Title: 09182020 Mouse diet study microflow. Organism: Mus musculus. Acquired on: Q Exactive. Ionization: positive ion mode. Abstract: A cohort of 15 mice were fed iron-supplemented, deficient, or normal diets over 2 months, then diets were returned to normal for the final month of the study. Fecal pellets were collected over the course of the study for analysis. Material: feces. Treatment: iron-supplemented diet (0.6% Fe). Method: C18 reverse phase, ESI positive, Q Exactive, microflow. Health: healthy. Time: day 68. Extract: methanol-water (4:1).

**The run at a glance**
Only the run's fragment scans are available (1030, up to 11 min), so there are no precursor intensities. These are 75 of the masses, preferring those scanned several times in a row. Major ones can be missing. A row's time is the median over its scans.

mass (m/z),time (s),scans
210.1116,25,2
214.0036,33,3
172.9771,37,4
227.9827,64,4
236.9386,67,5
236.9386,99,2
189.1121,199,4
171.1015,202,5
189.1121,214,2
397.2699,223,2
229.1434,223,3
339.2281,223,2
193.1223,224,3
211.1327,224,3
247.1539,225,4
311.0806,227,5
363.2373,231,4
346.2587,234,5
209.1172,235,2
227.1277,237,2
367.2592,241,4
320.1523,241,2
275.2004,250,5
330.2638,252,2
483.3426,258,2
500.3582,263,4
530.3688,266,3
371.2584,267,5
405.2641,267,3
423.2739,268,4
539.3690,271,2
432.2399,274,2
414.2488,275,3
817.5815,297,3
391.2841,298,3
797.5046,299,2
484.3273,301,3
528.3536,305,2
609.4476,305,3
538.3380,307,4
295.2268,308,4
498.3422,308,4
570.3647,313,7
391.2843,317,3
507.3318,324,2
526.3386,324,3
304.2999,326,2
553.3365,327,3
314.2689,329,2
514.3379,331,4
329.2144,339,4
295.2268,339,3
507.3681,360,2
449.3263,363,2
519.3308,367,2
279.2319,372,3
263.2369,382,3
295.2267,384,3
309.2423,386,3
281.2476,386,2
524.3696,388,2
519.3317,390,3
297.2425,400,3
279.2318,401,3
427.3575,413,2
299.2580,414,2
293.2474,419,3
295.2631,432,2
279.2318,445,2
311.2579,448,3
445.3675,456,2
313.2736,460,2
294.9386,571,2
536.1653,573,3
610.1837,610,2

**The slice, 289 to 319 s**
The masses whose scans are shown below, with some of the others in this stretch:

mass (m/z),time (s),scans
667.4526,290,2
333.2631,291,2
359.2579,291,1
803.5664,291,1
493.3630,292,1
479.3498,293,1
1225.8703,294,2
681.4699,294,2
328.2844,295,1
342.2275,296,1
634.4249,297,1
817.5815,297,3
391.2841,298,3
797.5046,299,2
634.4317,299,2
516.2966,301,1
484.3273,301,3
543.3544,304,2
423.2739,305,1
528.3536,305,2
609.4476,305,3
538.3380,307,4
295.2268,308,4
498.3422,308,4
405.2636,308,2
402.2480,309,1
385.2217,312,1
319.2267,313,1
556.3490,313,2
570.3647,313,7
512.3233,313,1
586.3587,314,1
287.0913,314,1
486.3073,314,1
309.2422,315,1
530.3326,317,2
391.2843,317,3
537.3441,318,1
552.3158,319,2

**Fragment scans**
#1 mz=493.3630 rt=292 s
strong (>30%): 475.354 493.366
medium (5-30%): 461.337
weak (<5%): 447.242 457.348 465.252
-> Tentative composition C28H49N2O5+. (p = 0.67).
Peak assignments:
  m/z 475.354 C28H47N2O4+
  m/z 493.366 C28H49N2O5+ precursor

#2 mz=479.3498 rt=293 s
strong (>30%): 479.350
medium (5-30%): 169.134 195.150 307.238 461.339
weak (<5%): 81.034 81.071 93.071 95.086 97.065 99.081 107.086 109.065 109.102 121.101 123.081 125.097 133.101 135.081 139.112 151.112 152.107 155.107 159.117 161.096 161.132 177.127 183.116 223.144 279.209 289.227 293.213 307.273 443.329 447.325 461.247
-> Fragments with one fitting formula: 169.134 C9H17N2O+, 161.132 C12H17+, 152.107 C9H14NO+, 151.112 C10H15O+, 139.112 C9H15O+, 135.081 C9H11O+, 125.097 C8H13O+, 123.081 C8H11O+, 109.102 C8H13+, 109.065 C7H9O+, 107.086 C8H11+, 99.081 C6H11O+, 97.065 C6H9O+, 95.086 C7H11+, 93.071 C7H9+, 81.071 C6H9+, 81.034 C5H5O+.

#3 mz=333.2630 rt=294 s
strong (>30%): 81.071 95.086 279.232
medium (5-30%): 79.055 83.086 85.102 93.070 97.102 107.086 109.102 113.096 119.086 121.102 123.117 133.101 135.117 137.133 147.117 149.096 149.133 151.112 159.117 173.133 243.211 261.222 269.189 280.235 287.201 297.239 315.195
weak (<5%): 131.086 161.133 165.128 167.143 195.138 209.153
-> C18H37O5+; most likely C18H36O5 as [M+H]+. No structure assigned. (p = 0.98). Likely class: Fatty Acyls.
Peak assignments:
  m/z 79.055 C6H7+
  m/z 81.071 C6H9+
  m/z 83.086 C6H11+
  m/z 85.102 C6H13+
  m/z 93.070 C7H9+
  m/z 95.086 C7H11+
  m/z 97.102 C7H13+
  m/z 107.086 C8H11+
  m/z 109.102 C8H13+
  m/z 113.096 C7H13O+
  m/z 119.086 C9H11+
  m/z 123.117 C9H15+
  m/z 131.086 C10H11+
  m/z 137.133 C10H17+
  m/z 149.096 C10H13O+
  m/z 149.133 C11H17+
  m/z 151.112 C10H15O+
  m/z 159.117 C12H15+
  m/z 161.133 C12H17+
  m/z 165.128 C11H17O+
  m/z 167.143 C11H19O+
  m/z 173.133 C13H17+
  m/z 243.211 C18H27+
  m/z 261.222 C18H29O+

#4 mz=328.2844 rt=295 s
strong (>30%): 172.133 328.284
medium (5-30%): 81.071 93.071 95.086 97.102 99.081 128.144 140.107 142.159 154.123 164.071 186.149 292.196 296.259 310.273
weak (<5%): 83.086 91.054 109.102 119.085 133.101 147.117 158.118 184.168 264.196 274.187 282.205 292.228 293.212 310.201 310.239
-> Ion formula C19H38NO3+; adduct and structure open. (p = 0.99).
Peak assignments:
  m/z 81.071 C6H9+
  m/z 83.086 C6H11+
  m/z 91.054 C7H7+
  m/z 93.071 C7H9+
  m/z 95.086 C7H11+
  m/z 97.102 C7H13+
  m/z 99.081 C6H11O+
  m/z 128.144 C8H18N+
  m/z 140.107 C8H14NO+
  m/z 142.159 C9H20N+
  m/z 154.123 C9H16NO+
  m/z 172.133 C9H18NO2+
  m/z 186.149 C10H20NO2+
  m/z 296.259 C18H34NO2+
  m/z 328.284 C19H38NO3+ precursor

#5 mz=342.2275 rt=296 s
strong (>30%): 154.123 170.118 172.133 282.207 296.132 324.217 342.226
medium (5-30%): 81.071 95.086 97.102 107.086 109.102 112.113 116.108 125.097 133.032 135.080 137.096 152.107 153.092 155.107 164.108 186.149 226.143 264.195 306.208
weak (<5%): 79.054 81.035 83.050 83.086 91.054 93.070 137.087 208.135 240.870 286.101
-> Mass differences fit H2O to 324.217, C2H4O2 to 282.207. Fragments with one fitting formula: 172.133 C9H18NO2+, 170.118 C9H16NO2+, 164.108 C10H14NO+, 155.107 C9H15O2+, 154.123 C9H16NO+, 153.092 C9H13O2+, 137.096 C9H13O+, 125.097 C8H13O+, 116.108 C6H14NO+, 112.113 C7H14N+, 109.102 C8H13+, 107.086 C8H11+, 97.102 C7H13+, 95.086 C7H11+, 81.071 C6H9+.

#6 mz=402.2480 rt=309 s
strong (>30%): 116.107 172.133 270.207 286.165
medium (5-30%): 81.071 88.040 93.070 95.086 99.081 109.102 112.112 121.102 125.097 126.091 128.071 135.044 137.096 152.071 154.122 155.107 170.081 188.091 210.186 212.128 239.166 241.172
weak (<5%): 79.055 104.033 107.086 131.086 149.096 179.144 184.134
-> Tentative composition C20H36NO7+. (p = 0.65).
Peak assignments:
  m/z 79.055 C6H7+
  m/z 81.071 C6H9+
  m/z 88.040 C3H6NO2+
  m/z 93.070 C7H9+
  m/z 95.086 C7H11+
  m/z 99.081 C6H11O+
  m/z 107.086 C8H11+
  m/z 109.102 C8H13+
  m/z 112.112 C7H14N+
  m/z 116.107 C6H14NO+
  m/z 125.097 C8H13O+
  m/z 126.091 C7H12NO+
  m/z 128.071 C6H10NO2+
  m/z 131.086 C10H11+
  m/z 135.044 C8H7O2+
  m/z 137.096 C9H13O+
  m/z 149.096 C10H13O+
  m/z 152.071 C8H10NO2+
  m/z 154.122 C9H16NO+
  m/z 155.107 C9H15O2+
  m/z 170.081 C8H12NO3+
  m/z 172.133 C9H18NO2+
  m/z 179.144 C12H19O+
  m/z 184.134 C10H18NO2+
  m/z 210.186 C13H24NO+
  m/z 212.128 C11H18NO3+
  m/z 239.166 C14H23O3+
  m/z 270.207 C15H28NO3+

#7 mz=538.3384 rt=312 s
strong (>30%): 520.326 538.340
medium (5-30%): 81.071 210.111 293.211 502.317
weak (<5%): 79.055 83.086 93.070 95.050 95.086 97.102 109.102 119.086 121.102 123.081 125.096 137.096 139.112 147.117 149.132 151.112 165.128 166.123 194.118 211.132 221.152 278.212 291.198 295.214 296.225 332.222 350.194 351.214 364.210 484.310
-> Fragments with one fitting formula: 166.123 C10H16NO+, 165.128 C11H17O+, 151.112 C10H15O+, 149.132 C11H17+, 139.112 C9H15O+, 137.096 C9H13O+, 125.096 C8H13O+, 123.081 C8H11O+, 119.086 C9H11+, 109.102 C8H13+, 97.102 C7H13+, 95.086 C7H11+, 95.050 C6H7O+, 93.070 C7H9+, 83.086 C6H11+, 81.071 C6H9+, 79.055 C6H7+.

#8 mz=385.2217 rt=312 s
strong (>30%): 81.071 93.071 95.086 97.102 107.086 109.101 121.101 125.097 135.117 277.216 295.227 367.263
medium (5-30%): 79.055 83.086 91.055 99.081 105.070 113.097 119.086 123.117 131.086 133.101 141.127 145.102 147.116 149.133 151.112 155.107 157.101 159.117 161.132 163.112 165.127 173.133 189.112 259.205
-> Fragments with one fitting formula: 173.133 C13H17+, 163.112 C11H15O+, 159.117 C12H15+, 151.112 C10H15O+, 149.133 C11H17+, 145.102 C11H13+, 131.086 C10H11+, 125.097 C8H13O+, 123.117 C9H15+, 119.086 C9H11+, 113.097 C7H13O+, 109.101 C8H13+, 107.086 C8H11+, 105.070 C8H9+, 99.081 C6H11O+, 97.102 C7H13+, 95.086 C7H11+, 93.071 C7H9+, 91.055 C7H7+, 83.086 C6H11+, 81.071 C6H9+, 79.055 C6H7+.

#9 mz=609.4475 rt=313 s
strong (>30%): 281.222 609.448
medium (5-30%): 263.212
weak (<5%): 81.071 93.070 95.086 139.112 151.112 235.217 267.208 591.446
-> Fragments with one fitting formula: 93.070 C7H9+, 81.071 C6H9+.

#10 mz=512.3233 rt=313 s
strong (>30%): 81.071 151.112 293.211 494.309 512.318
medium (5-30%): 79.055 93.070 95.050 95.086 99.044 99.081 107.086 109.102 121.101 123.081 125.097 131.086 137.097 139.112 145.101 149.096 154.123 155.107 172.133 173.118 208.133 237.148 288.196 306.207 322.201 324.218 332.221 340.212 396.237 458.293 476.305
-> Mass differences fit 2 H2O to 476.305, 3 H2O to 458.293. Fragments with one fitting formula: 173.118 C9H17O3+, 155.107 C9H15O2+, 154.123 C9H16NO+, 151.112 C10H15O+, 145.101 C11H13+, 139.112 C9H15O+, 137.097 C9H13O+, 131.086 C10H11+, 125.097 C8H13O+, 123.081 C8H11O+, 109.102 C8H13+, 107.086 C8H11+, 99.081 C6H11O+, 99.044 C5H7O2+, 95.086 C7H11+, 95.050 C6H7O+, 93.070 C7H9+, 81.071 C6H9+, 79.055 C6H7+.

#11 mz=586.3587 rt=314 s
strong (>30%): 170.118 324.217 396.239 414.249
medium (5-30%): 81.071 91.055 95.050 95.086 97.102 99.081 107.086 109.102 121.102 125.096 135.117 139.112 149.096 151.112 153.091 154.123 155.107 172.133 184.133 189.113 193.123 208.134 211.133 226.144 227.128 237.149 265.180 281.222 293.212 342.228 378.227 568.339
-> Formula candidates: C30H52NO10+, score 0.72. Assuming C30H52NO10+: assigned ions: 414.249 C21H36NO7+, 396.239 C21H34NO6+, 342.228 C18H32NO5+, 324.217 C18H30NO4+, 293.212 C18H29O3+, 265.180 C16H25O3+, 237.149 C14H21O3+, 227.128 C12H19O4+, 211.133 C12H19O3+, 208.134 C12H18NO2+, 193.123 C12H17O2+, 189.113 C9H17O4+, 184.133 C10H18NO2+, 172.133 C9H18NO2+, 170.118 C9H16NO2+, 155.107 C9H15O2+, 154.123 C9H16NO+, 153.091 C9H13O2+, 151.112 C10H15O+, 149.096 C10H13O+, 139.112 C9H15O+, 125.096 C8H13O+, 109.102 C8H13+, 107.086 C8H11+, 99.081 C6H11O+, 97.102 C7H13+, 95.086 C7H11+, 95.050 C6H7O+, 91.055 C7H7+, 81.071 C6H9+.

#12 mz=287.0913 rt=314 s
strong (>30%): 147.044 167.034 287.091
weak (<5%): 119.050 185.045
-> Tentatively Sakuranetin, COc1cc(O)c2c(c1)OC(c1ccc(O)cc1)CC2=O (C16H14O5, [M+H]+). (p = 0.59).
Peak assignments:
  m/z 119.050 C8H7O+
  m/z 147.044 C9H7O2+
  m/z 167.034 C8H7O4+
  m/z 185.045 C8H9O5+
  m/z 287.091 C16H15O5+ precursor
Chance of each structure for C16H14O5 [M+H]+:
  Sakuranetin, COc1cc(O)c2c(c1)OC(c1ccc(O)cc1)CC2=O: 59%
  something else: 41%

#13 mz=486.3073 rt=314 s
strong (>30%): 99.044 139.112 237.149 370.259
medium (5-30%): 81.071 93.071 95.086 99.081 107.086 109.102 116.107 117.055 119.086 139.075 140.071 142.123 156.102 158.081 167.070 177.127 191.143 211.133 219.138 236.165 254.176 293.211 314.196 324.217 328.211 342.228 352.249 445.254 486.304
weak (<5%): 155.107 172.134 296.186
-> Formula candidates: C25H44NO8+, score 0.52. If right, neutral C25H43NO8, [M+H]+. Assuming C25H44NO8+: peaks explained: 370.259 C20H36NO5+, 352.249 C20H34NO4+, 342.228 C18H32NO5+, 296.186 C16H26NO4+, 293.211 C18H29O3+, 254.176 C14H24NO3+, 237.149 C14H21O3+, 236.165 C14H22NO2+, 219.138 C14H19O2+, 211.133 C12H19O3+, 191.143 C13H19O+, 177.127 C12H17O+, 172.134 C9H18NO2+, 167.070 C9H11O3+, 158.081 C7H12NO3+, 156.102 C8H14NO2+, 155.107 C9H15O2+, 142.123 C8H16NO+, 140.071 C7H10NO2+, 139.112 C9H15O+, 139.075 C8H11O2+, 119.086 C9H11+, 117.055 C5H9O3+, 116.107 C6H14NO+, 109.102 C8H13+, 107.086 C8H11+, 99.081 C6H11O+, 99.044 C5H7O2+, 95.086 C7H11+, 93.071 C7H9+, 81.071 C6H9+.

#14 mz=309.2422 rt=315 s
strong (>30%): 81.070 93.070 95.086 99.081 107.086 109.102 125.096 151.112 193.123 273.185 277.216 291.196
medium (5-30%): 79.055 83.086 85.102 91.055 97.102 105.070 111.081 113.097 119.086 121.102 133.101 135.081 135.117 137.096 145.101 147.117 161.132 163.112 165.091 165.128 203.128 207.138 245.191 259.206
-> Ion formula C19H33O3+; adduct and structure open. This scan alone may not settle the call. (p = 0.98).
Peak assignments:
  m/z 79.055 C6H7+
  m/z 81.070 C6H9+
  m/z 83.086 C6H11+
  m/z 85.102 C6H13+
  m/z 91.055 C7H7+
  m/z 93.070 C7H9+
  m/z 95.086 C7H11+
  m/z 97.102 C7H13+
  m/z 99.081 C6H11O+
  m/z 105.070 C8H9+
  m/z 107.086 C8H11+
  m/z 109.102 C8H13+
  m/z 111.081 C7H11O+
  m/z 113.097 C7H13O+
  m/z 119.086 C9H11+
  m/z 125.096 C8H13O+
  m/z 135.081 C9H11O+
  m/z 137.096 C9H13O+
  m/z 145.101 C11H13+
  m/z 151.112 C10H15O+
  m/z 161.132 C12H17+
  m/z 163.112 C11H15O+
  m/z 165.091 C10H13O2+
  m/z 165.128 C11H17O+
  m/z 193.123 C12H17O2+
  m/z 207.138 C13H19O2+
  m/z 245.191 C17H25O+
  m/z 259.206 C18H27O+
  m/z 277.216 C18H29O2+

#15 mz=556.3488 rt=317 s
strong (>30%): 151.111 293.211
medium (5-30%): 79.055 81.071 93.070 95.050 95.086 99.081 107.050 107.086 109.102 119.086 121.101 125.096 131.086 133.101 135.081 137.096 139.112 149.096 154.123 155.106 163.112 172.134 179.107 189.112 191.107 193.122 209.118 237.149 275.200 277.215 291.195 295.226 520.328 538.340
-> Mass differences fit H2O to 538.340, 2 H2O to 520.328. Fragments with one fitting formula: 172.134 C9H18NO2+, 154.123 C9H16NO+, 149.096 C10H13O+, 139.112 C9H15O+, 137.096 C9H13O+, 135.081 C9H11O+, 131.086 C10H11+, 125.096 C8H13O+, 119.086 C9H11+, 109.102 C8H13+, 107.086 C8H11+, 107.050 C7H7O+, 99.081 C6H11O+, 95.086 C7H11+, 95.050 C6H7O+, 93.070 C7H9+, 81.071 C6H9+, 79.055 C6H7+.

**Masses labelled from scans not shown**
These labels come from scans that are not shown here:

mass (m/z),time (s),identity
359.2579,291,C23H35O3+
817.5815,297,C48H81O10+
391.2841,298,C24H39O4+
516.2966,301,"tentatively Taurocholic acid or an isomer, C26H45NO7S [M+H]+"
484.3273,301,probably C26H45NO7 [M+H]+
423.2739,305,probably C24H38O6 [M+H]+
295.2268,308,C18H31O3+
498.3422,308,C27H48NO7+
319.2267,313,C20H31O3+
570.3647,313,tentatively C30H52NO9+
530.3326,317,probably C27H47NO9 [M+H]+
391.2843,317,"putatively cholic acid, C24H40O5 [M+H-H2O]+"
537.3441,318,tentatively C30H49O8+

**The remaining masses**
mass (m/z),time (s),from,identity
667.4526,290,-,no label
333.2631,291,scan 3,probably C18H36O5 [M+H]+
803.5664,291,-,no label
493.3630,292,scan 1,tentatively C28H49N2O5+
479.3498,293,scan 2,no label
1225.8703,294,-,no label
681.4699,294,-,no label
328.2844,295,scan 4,C19H38NO3+
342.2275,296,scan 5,no label
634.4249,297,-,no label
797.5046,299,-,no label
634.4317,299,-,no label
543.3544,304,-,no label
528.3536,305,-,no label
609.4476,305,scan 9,no label
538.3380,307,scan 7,no label
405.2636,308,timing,probably [M+H-H2O]+ of the molecule that gives 423.2739 (C24H38O6)
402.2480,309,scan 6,tentatively C20H36NO7+
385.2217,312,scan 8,no label
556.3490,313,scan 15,no label
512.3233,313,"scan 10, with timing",probably [M+H-H2O]+ of the molecule that gives 530.3326 (C27H47NO9)
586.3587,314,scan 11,no label
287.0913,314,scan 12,"tentatively Sakuranetin, C16H14O5 [M+H]+"
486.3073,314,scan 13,no label
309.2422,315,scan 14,probably C19H33O3+
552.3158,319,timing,probably [M+Na]+ of the molecule that gives 530.3326 (C27H47NO9)

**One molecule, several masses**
- At 305 s, 2 masses probably come from one molecule, C24H38O6: 423.2739 [M+H]+ and 405.2636 [M+H-H2O]+.
- At 317 s, 3 masses probably come from one molecule, C27H47NO9: 530.3326 [M+H]+, 552.3158 [M+Na]+ and 512.3233 [M+H-H2O]+.